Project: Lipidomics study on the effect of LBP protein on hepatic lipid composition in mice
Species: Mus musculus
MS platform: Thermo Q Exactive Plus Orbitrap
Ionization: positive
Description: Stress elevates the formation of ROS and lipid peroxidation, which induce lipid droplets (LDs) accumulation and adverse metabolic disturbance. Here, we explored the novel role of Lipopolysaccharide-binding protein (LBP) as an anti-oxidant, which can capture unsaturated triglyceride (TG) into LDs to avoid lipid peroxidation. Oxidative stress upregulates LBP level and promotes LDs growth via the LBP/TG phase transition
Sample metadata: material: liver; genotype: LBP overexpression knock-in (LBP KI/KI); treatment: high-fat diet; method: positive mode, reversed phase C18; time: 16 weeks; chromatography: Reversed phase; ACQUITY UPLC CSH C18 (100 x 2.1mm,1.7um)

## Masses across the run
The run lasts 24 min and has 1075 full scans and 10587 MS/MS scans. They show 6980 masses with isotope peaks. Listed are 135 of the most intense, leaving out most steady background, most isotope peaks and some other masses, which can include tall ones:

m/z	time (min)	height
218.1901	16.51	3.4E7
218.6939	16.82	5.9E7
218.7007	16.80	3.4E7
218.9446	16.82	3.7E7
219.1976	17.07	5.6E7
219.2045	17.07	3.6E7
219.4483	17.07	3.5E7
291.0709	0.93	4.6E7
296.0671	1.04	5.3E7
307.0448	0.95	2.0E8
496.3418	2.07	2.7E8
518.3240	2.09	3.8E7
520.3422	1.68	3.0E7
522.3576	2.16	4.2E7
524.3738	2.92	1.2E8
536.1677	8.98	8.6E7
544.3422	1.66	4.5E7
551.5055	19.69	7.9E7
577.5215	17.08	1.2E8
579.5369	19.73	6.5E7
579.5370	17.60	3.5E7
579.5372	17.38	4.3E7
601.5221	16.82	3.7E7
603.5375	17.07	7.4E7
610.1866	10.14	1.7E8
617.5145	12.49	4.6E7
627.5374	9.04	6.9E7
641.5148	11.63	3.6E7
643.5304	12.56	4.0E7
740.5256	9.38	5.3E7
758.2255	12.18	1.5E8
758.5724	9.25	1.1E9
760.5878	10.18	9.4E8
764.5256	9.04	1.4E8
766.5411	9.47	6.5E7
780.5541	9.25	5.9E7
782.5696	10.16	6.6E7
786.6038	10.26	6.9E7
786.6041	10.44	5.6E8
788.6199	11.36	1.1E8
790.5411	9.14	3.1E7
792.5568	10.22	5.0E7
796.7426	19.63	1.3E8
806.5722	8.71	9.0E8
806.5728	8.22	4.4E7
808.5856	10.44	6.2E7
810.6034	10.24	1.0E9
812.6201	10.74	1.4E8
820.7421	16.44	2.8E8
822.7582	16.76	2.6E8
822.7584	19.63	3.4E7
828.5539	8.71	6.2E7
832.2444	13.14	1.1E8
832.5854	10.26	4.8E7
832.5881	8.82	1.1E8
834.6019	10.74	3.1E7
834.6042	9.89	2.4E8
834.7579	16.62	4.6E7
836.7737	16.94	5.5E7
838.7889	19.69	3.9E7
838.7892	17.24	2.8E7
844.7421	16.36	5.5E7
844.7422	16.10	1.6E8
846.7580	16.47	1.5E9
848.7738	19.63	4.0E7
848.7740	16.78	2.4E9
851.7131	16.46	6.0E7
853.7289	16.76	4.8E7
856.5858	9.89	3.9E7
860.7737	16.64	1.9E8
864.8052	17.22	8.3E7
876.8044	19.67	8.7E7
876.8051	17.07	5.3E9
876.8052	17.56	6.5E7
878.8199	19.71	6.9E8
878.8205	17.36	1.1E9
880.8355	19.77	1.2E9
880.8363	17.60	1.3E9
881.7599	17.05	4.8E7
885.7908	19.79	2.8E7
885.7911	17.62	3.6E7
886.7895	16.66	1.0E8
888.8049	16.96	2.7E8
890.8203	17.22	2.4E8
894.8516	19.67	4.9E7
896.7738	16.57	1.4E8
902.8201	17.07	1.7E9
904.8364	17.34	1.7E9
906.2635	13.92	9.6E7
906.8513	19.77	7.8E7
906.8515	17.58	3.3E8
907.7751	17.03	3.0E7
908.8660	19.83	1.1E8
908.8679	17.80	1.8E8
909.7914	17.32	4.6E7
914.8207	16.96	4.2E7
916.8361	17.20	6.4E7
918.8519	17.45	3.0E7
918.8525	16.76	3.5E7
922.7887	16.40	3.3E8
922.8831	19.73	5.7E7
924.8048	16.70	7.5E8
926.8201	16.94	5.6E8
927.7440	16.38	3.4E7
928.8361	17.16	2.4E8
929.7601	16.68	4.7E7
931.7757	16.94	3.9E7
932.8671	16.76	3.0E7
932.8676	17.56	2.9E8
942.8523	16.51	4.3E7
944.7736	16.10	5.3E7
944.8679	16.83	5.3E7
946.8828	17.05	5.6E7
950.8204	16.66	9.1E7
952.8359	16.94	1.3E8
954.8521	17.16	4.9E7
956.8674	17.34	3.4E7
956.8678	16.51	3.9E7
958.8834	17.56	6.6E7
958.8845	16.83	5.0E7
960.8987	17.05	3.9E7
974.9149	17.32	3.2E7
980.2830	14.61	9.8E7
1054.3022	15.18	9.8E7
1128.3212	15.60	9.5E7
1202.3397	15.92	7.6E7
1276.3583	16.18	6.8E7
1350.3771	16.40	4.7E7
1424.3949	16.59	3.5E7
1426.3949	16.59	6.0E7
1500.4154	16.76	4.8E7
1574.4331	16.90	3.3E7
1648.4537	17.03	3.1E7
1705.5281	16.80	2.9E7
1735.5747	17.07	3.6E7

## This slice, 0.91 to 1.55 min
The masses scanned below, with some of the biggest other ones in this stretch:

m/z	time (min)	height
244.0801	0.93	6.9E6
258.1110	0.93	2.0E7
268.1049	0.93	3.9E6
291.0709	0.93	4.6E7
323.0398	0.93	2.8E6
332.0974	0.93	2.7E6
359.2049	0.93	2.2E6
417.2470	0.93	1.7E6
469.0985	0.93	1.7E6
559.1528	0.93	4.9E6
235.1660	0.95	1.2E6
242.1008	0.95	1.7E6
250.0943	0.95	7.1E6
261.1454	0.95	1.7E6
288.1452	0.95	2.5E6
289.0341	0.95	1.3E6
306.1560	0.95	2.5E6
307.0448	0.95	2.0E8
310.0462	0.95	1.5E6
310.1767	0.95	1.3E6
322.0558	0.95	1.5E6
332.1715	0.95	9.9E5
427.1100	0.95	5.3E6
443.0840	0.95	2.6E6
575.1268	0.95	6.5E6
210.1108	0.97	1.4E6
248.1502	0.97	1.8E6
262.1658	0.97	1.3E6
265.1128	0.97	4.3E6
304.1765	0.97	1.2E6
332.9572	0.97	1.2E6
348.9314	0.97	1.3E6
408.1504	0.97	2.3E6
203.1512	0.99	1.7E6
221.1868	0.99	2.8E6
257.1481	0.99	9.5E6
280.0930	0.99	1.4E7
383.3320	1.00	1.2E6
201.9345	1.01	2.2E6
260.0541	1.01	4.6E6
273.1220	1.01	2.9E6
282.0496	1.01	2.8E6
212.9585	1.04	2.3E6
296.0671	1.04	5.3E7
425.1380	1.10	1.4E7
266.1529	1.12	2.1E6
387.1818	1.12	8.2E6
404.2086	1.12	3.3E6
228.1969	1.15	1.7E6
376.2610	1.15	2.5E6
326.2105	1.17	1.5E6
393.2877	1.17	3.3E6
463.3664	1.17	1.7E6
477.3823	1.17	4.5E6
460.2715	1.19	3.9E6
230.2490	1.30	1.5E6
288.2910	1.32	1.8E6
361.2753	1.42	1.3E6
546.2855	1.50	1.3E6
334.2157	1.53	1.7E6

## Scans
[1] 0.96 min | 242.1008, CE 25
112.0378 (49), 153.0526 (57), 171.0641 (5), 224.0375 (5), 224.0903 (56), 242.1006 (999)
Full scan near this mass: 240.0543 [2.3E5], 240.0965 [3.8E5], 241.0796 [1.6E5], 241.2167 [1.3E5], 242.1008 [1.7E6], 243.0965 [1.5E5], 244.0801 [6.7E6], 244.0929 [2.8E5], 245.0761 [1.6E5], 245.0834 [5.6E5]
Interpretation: [M+Na]+ of C9H17NO5, probably pantothenic acid, CC(C)(CO)C(O)C(=O)NCCC(=O)O.
Candidates for C9H17NO5 [M+Na]+, with the chance of each: pantothenic acid, CC(C)(CO)C(O)C(=O)NCCC(=O)O, p=0.85; none of these, p=0.15
Fragment ions: 242.1006 = precursor; 224.0903 = C9H15NNaO4+ loss of H2O; 171.0641 = C6H12NaO4+ loss of C3H5NO; 153.0526 = C6H10NaO3+ loss of C3H7NO2; 112.0378 = C3H7NNaO2+ loss of C6H10O3

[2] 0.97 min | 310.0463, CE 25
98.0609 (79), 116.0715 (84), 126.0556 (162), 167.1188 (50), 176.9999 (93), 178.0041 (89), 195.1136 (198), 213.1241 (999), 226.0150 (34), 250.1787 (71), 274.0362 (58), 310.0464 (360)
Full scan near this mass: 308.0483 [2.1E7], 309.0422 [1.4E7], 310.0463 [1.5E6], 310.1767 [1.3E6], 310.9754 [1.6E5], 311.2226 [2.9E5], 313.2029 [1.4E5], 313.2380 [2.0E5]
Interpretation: By mass alone: 116.0715 C5H10NO2+, 98.0609 C5H8NO+. Formula: undetermined. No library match.

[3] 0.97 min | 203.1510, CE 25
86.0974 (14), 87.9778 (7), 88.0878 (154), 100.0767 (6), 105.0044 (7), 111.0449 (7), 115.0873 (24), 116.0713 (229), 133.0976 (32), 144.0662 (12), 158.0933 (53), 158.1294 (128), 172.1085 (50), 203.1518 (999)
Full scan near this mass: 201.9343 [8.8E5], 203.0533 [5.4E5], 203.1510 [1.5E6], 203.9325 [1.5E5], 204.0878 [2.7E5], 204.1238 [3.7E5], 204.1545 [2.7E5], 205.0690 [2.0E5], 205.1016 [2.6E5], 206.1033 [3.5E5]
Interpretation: Likely formula C8H18N4O2 ([M+H]+, ion C8H19N4O2+). Likely class: Carboxylic acids and derivatives.
Candidates for C8H18N4O2 [M+H]+, with the chance of each: Symmetric dimethylarginine, CN=C(NC)NCCCC(N)C(=O)O, p=0.26; none of these, p=0.74
Fragment ions: 203.1518 = precursor; 172.1085 = C7H14N3O2+ loss of CH5N; 158.1294 = C7H16N3O+ loss of CH3NO; 158.0933 = C6H12N3O2+ loss of C2H7N; 133.0976 = C5H13N2O2+ loss of C3H6N2; 116.0713 = C5H10NO2+ loss of C3H9N3; 115.0873 = C5H11N2O+ loss of C3H8N2O; 88.0878 = C3H10N3+ loss of C5H9NO2; 86.0974 = C5H12N+ loss of C3H7N3O2

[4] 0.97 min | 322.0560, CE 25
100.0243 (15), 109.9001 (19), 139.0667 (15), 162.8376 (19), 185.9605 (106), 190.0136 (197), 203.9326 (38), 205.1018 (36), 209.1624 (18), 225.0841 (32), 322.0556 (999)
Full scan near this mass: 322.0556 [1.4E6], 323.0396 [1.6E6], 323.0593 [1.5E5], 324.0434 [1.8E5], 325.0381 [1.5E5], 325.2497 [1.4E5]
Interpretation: Mass differences fit C5H8O4 to 190.0136. Formula: undetermined. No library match.

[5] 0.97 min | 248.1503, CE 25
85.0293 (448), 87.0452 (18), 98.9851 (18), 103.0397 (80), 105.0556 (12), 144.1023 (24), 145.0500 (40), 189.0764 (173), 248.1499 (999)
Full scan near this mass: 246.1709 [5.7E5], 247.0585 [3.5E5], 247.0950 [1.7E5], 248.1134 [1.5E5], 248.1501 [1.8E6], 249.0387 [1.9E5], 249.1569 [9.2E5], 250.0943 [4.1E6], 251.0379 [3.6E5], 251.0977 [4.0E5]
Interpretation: acylcarnitine; CAR 4:0;O; C11H21NO5; [M+H]+.
Fragment ions: 248.1499 = precursor; 189.0764 = C8H13O5+ loss of C3H9N; 145.0500 = C6H9O4+ loss of C5H13NO; 144.1023 = C7H14NO2+ loss of C4H8O3; 103.0397 = C4H7O3+ loss of C7H15NO2; 87.0452 = C4H7O2+ loss of C7H15NO3; 85.0293 = C4H5O2+ loss of C7H17NO3

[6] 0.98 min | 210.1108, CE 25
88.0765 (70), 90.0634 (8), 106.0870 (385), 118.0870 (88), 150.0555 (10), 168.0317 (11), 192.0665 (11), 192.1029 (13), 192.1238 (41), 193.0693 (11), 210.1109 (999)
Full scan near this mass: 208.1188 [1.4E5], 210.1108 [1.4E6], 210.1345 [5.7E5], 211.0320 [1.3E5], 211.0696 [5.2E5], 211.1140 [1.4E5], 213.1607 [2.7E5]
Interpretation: By mass alone: 118.0870 C5H12NO2+, 106.0870 C4H12NO2+, 88.0765 C4H10NO+. Candidate ion formulas, none certain: C9H17NNaO3+ 0.20. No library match.

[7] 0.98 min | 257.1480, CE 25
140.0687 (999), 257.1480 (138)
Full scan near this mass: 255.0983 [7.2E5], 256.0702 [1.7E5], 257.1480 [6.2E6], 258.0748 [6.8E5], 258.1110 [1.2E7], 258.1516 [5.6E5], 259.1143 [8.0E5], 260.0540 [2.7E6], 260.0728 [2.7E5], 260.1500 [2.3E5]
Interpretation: The ion is C10H22N2NaO4+. This ion alone may not settle the call.
Fragment ions: 257.1480 = precursor; 140.0687 = C5H11NNaO2+ loss of C5H11NO2

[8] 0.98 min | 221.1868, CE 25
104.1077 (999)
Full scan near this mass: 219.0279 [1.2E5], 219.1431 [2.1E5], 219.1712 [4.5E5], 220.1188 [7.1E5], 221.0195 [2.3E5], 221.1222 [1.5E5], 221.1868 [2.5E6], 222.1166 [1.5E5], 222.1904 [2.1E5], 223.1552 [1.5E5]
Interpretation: Best ion formula, uncertain: C10H25N2O3+. A better scan would help confirm this.
Fragment ions: 104.1077 = C5H14NO+ loss of C5H11NO2

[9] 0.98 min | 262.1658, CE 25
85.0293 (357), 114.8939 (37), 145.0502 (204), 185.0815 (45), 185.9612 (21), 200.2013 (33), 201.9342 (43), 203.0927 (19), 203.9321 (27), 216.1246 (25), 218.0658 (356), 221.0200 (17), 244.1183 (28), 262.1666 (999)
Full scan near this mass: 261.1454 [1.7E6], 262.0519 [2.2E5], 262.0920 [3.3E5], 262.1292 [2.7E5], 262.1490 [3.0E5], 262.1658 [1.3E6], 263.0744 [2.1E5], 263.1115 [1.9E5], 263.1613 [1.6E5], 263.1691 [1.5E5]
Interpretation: acylcarnitine; CAR 5:0;O; C12H23NO5; [M+H]+.
Fragment ions: 262.1666 = precursor; 216.1246 = C10H18NO4+ loss of C2H6O; 203.0927 = C9H15O5+ loss of C3H9N; 185.0815 = C9H13O4+; 145.0502 = C6H9O4+ loss of C6H15NO; 85.0293 = C4H5O2+ loss of C8H19NO3

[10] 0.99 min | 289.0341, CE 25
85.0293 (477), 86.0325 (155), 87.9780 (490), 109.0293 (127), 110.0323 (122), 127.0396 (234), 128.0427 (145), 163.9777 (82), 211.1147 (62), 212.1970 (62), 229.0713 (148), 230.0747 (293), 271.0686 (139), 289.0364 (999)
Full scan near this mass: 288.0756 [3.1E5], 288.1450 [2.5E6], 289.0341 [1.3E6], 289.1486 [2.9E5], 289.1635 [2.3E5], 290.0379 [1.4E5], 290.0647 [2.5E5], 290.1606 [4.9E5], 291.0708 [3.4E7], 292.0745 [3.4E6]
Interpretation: Best ion formula, uncertain: C10H10KN4O4+. This ion alone may not settle the call.

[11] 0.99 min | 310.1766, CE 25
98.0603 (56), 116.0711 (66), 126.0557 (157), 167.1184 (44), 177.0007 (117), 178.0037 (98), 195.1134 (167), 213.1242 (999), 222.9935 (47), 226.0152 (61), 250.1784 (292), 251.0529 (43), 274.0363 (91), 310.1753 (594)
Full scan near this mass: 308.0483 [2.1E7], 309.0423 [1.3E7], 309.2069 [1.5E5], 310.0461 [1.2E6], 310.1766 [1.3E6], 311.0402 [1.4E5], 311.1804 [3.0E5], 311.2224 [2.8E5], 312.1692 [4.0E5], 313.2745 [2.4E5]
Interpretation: By mass alone: 126.0557 C6H8NO2+, 116.0711 C5H10NO2+. Formula: undetermined. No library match.

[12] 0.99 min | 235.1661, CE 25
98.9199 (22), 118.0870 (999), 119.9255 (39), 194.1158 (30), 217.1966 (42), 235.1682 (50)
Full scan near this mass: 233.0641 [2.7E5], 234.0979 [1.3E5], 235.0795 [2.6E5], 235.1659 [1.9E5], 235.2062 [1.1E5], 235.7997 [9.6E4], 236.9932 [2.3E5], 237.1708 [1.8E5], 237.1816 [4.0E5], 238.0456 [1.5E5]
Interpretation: The ion is C10H23N2O4+.
Fragment ions: 235.1682 = precursor; 118.0870 = C5H12NO2+ loss of C5H11NO2

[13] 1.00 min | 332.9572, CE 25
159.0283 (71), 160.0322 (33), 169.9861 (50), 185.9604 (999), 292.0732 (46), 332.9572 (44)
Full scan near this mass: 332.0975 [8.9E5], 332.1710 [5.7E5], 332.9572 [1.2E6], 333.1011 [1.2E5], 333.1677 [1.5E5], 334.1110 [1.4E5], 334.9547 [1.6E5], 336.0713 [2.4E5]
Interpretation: Likely inorganic or metal-containing ion.

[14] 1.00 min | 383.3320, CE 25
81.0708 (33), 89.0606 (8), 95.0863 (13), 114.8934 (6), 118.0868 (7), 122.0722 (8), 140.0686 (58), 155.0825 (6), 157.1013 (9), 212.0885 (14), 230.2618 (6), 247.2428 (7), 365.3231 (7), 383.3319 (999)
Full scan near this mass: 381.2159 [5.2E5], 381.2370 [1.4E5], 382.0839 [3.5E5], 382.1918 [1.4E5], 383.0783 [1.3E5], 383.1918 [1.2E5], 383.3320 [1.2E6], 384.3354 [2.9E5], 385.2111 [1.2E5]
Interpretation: Best ion formula, uncertain: C27H43O+.

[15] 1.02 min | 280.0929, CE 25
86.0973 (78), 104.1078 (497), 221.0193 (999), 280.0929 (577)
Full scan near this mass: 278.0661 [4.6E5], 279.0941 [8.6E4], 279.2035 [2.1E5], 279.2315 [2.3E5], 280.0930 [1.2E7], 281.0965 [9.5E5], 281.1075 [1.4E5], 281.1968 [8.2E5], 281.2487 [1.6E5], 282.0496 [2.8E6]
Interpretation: C8H20NO6P, seen as [M+Na]+; assigned to Glycero-3-phosphocholine, C[N+](C)(C)CCOP(=O)([O-])OCC(O)CO.

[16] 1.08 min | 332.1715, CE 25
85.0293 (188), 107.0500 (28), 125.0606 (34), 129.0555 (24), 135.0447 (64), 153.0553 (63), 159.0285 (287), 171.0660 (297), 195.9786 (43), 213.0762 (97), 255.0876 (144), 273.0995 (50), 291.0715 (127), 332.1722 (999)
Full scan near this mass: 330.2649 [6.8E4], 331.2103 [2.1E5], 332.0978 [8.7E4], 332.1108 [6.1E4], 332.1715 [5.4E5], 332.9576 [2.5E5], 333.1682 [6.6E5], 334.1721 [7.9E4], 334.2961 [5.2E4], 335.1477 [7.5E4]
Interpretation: The ion is C15H26NO7+.
Fragment ions: 332.1722 = precursor; 273.0995 = C12H17O7+ loss of C3H9N; 255.0876 = C12H15O6+; 171.0660 = C8H11O4+ loss of C7H15NO3; 153.0553 = C8H9O3+ loss of C7H17NO4; 135.0447 = C8H7O2+; 129.0555 = C6H9O3+; 125.0606 = C7H9O2+; 107.0500 = C7H7O+; 85.0293 = C4H5O2+

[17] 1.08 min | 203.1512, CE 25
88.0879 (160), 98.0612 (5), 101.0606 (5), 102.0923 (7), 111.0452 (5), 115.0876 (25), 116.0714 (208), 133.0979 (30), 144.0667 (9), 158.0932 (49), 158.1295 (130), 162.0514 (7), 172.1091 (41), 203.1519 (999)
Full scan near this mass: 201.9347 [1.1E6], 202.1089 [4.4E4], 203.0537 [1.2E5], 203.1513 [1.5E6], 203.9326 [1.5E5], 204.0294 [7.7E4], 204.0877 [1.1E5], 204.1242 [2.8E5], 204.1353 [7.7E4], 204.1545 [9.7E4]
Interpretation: Tentatively Symmetric dimethylarginine, CN=C(NC)NCCCC(N)C(=O)O (C8H18N4O2, [M+H]+). Likely class: Carboxylic acids and derivatives.
Candidates for C8H18N4O2 [M+H]+, with the chance of each: Symmetric dimethylarginine, CN=C(NC)NCCCC(N)C(=O)O, p=0.51; N,N-dimethylarginine, [H]N=C(NCCCC(N)C(=O)O)N(C)C, p=0.12; none of these, p=0.37
Fragment ions: 203.1519 = precursor; 172.1091 = C7H14N3O2+ loss of CH5N; 158.1295 = C7H16N3O+ loss of CH3NO; 158.0932 = C6H12N3O2+ loss of C2H7N; 133.0979 = C5H13N2O2+ loss of C3H6N2; 116.0714 = C5H10NO2+ loss of C3H9N3; 115.0876 = C5H11N2O+ loss of C3H8N2O; 88.0879 = C3H10N3+ loss of C5H9NO2

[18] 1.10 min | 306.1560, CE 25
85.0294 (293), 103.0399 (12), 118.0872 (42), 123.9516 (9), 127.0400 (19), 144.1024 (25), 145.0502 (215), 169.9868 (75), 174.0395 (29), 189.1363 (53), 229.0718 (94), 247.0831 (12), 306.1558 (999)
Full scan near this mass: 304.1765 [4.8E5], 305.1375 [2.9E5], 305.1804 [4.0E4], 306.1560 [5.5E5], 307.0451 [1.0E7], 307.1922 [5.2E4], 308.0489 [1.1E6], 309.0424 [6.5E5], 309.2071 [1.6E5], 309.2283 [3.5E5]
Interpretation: Probably CAR 6:1;O3, C13H23NO7, as [M+H]+.
Fragment ions: 306.1558 = precursor; 247.0831 = C10H15O7+ loss of C3H9N; 229.0718 = C10H13O6+; 145.0502 = C6H9O4+ loss of C7H15NO3; 144.1024 = C7H14NO2+ loss of C6H10O5; 127.0400 = C6H7O3+ loss of C7H17NO4; 118.0872 = C5H12NO2+ loss of C8H12O5; 103.0399 = C4H7O3+; 85.0294 = C4H5O2+

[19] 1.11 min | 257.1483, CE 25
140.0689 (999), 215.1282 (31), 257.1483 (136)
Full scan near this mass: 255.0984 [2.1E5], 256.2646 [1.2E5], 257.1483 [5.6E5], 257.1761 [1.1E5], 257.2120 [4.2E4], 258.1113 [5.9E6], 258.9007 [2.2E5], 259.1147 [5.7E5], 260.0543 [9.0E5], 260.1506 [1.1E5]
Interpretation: Best ion formula, uncertain: C10H22N2NaO4+. A better scan would help confirm this.
Fragment ions: 257.1483 = precursor; 140.0689 = C5H11NNaO2+ loss of C5H11NO2

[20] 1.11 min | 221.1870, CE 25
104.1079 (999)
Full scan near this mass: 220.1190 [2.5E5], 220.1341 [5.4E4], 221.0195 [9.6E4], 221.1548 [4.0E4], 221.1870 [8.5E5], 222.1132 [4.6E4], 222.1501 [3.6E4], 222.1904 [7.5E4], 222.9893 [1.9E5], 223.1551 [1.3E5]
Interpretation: Best ion formula, uncertain: C10H25N2O3+. A better scan would help confirm this.
Fragment ions: 104.1079 = C5H14NO+ loss of C5H11NO2

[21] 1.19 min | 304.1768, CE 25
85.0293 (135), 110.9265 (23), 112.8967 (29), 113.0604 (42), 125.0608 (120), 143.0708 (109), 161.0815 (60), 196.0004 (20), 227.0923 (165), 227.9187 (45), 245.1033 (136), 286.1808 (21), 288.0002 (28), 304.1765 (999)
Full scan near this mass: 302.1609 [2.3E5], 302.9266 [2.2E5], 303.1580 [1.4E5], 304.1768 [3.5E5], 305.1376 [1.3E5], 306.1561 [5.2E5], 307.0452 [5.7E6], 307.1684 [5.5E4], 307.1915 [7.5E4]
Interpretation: Mass differences fit C3H9N to 245.1033. By mass alone: 125.0608 C7H9O2+, 113.0604 C6H9O2+, 85.0293 C4H5O2+. Formula: undetermined. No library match.

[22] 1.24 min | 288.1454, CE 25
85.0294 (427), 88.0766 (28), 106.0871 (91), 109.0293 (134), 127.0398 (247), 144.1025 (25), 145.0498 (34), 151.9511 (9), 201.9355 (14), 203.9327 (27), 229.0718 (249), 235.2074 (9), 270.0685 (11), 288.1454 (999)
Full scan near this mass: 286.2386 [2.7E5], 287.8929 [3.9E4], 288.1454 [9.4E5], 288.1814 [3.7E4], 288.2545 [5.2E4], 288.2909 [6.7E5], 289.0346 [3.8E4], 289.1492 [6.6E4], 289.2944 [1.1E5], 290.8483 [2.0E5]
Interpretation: The ion is C13H22NO6+. Likely class: Fatty Acyls.
Fragment ions: 288.1454 = precursor; 229.0718 = C10H13O6+ loss of C3H9N; 145.0498 = C6H9O4+ loss of C7H13NO2; 144.1025 = C7H14NO2+ loss of C6H8O4; 127.0398 = C6H7O3+ loss of C7H15NO3; 109.0293 = C6H5O2+ loss of C7H17NO4; 106.0871 = C4H12NO2+ loss of C9H10O4; 88.0766 = C4H10NO+; 85.0294 = C4H5O2+

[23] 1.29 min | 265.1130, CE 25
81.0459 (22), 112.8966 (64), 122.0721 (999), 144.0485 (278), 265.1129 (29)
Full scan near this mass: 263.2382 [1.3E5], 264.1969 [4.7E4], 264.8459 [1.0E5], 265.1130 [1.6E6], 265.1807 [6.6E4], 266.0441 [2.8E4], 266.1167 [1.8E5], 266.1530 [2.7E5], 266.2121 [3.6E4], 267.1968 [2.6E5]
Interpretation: The ion is C12H17N4OS+. Likely class: Diazines.
Fragment ions: 265.1129 = precursor; 144.0485 = C6H10NOS+ loss of C6H7N3; 122.0721 = C6H8N3+ loss of C6H9NOS

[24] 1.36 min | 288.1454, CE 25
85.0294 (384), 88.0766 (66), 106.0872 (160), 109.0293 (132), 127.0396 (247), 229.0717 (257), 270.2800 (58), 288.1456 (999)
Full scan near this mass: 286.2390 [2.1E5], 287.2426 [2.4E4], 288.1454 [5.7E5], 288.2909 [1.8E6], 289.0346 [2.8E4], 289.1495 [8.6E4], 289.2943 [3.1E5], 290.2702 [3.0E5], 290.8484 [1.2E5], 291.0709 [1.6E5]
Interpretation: The ion is C13H22NO6+. Likely class: Fatty Acyls.
Fragment ions: 288.1456 = precursor; 229.0717 = C10H13O6+ loss of C3H9N; 127.0396 = C6H7O3+ loss of C7H15NO3; 109.0293 = C6H5O2+ loss of C7H17NO4; 106.0872 = C4H12NO2+ loss of C9H10O4; 88.0766 = C4H10NO+; 85.0294 = C4H5O2+

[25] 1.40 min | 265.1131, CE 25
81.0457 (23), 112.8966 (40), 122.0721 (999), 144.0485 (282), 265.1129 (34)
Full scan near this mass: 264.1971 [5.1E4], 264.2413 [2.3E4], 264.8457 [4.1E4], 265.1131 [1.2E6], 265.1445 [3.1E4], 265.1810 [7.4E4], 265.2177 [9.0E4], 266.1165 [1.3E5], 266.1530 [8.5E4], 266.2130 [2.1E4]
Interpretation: The ion is C12H17N4OS+. Likely class: Diazines.
Fragment ions: 265.1129 = precursor; 144.0485 = C6H10NOS+ loss of C6H7N3; 122.0721 = C6H8N3+ loss of C6H9NOS

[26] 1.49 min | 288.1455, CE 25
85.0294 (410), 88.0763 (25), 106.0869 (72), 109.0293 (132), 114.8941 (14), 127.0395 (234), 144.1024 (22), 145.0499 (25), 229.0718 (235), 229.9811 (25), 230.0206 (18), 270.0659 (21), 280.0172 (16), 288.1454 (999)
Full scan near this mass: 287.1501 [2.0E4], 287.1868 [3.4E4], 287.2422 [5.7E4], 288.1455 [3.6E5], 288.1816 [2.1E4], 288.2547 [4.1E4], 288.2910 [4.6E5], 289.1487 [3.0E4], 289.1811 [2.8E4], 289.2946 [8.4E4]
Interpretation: The ion is C13H22NO6+. Likely class: Fatty Acyls.
Fragment ions: 288.1454 = precursor; 229.0718 = C10H13O6+ loss of C3H9N; 145.0499 = C6H9O4+ loss of C7H13NO2; 144.1024 = C7H14NO2+ loss of C6H8O4; 127.0395 = C6H7O3+ loss of C7H15NO3; 109.0293 = C6H5O2+ loss of C7H17NO4; 106.0869 = C4H12NO2+ loss of C9H10O4; 88.0763 = C4H10NO+; 85.0294 = C4H5O2+

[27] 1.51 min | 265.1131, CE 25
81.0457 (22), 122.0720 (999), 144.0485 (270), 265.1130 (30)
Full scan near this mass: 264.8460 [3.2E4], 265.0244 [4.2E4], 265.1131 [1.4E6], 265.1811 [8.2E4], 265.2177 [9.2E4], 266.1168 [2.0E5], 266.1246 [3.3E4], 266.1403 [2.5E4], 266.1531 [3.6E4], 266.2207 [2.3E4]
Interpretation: The ion is C12H17N4OS+. Likely class: Diazines.
Fragment ions: 265.1130 = precursor; 144.0485 = C6H10NOS+ loss of C6H7N3; 122.0720 = C6H8N3+ loss of C6H9NOS

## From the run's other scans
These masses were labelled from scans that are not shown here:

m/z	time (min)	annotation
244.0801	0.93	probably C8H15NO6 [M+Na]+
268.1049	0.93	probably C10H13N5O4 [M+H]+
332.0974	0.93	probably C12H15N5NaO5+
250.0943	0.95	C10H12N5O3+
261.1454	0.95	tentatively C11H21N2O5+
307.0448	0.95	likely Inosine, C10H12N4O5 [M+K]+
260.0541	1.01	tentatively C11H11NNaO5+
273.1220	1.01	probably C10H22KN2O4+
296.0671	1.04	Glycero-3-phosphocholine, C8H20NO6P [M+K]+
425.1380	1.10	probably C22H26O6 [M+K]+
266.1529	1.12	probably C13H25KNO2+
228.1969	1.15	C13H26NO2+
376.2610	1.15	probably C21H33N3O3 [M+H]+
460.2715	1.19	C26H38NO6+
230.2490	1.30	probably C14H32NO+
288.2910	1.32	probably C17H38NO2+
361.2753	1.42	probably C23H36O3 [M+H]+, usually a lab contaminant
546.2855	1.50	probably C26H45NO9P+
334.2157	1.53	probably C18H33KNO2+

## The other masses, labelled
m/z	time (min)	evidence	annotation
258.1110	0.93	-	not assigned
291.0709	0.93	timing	probably [M+Na]+ of the molecule that gives 307.0448 (likely Inosine)
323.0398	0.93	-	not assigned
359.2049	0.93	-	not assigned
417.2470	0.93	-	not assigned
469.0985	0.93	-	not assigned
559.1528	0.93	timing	probably [2M+Na]+ of the molecule that gives 307.0448 (likely Inosine)
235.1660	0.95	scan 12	C10H23N2O4+
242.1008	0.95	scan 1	likely pantothenic acid, C9H17NO5 [M+Na]+
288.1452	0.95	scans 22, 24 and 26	C13H22NO6+
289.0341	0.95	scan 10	tentatively C10H10KN4O4+
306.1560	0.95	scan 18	likely CAR 6:1;O3, C13H23NO7 [M+H]+
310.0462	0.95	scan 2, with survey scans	probably an isotope peak of 307.0448
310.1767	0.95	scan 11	not assigned
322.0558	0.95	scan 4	not assigned
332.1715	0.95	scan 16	C15H26NO7+
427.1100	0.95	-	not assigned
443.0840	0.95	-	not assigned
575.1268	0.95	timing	probably [2M+K]+ of the molecule that gives 307.0448 (likely Inosine)
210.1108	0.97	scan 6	not assigned
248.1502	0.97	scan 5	CAR 4:0;O, C11H21NO5 [M+H]+
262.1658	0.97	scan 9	CAR 5:0;O, C12H23NO5 [M+H]+
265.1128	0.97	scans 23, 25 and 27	C12H17N4OS+
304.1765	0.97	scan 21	not assigned
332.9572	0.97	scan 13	probably an inorganic or metal-containing ion
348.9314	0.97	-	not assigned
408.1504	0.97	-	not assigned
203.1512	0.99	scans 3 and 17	tentatively Symmetric dimethylarginine, C8H18N4O2 [M+H]+
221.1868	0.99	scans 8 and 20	tentatively C10H25N2O3+
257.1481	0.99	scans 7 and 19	probably C10H22N2NaO4+
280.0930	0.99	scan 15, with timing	probably [M+Na]+ of the molecule that gives 296.0671 (Glycero-3-phosphocholine)
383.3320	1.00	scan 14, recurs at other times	tentatively C27H43O+ (perhaps background, or a peak's tail)
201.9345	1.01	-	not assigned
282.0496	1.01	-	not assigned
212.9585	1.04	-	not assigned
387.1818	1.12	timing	probably [M+H]+ of the molecule that gives 425.1380 (C22H26O6)
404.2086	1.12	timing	probably [M+NH4]+ of the molecule that gives 425.1380 (C22H26O6)
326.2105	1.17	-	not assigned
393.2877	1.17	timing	probably [M+NH4]+ of the molecule that gives 376.2610 (C21H33N3O3)
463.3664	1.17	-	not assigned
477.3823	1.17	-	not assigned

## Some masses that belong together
- At 0.95 min, 4 masses probably come from one molecule, likely Inosine (C10H12N4O5): 307.0448 [M+K]+, 291.0709 [M+Na]+, 559.1528 [2M+Na]+ and 575.1268 [2M+K]+.
- At 1.04 min, 2 masses probably come from one molecule, Glycero-3-phosphocholine (C8H20NO6P): 296.0671 [M+K]+ and 280.0930 [M+Na]+.
- At 1.10 min, 3 masses probably come from one molecule, C22H26O6: 425.1380 [M+K]+, 387.1818 [M+H]+ and 404.2086 [M+NH4]+.
- At 1.15 min, 2 masses probably come from one molecule, C21H33N3O3: 376.2610 [M+H]+ and 393.2877 [M+NH4]+.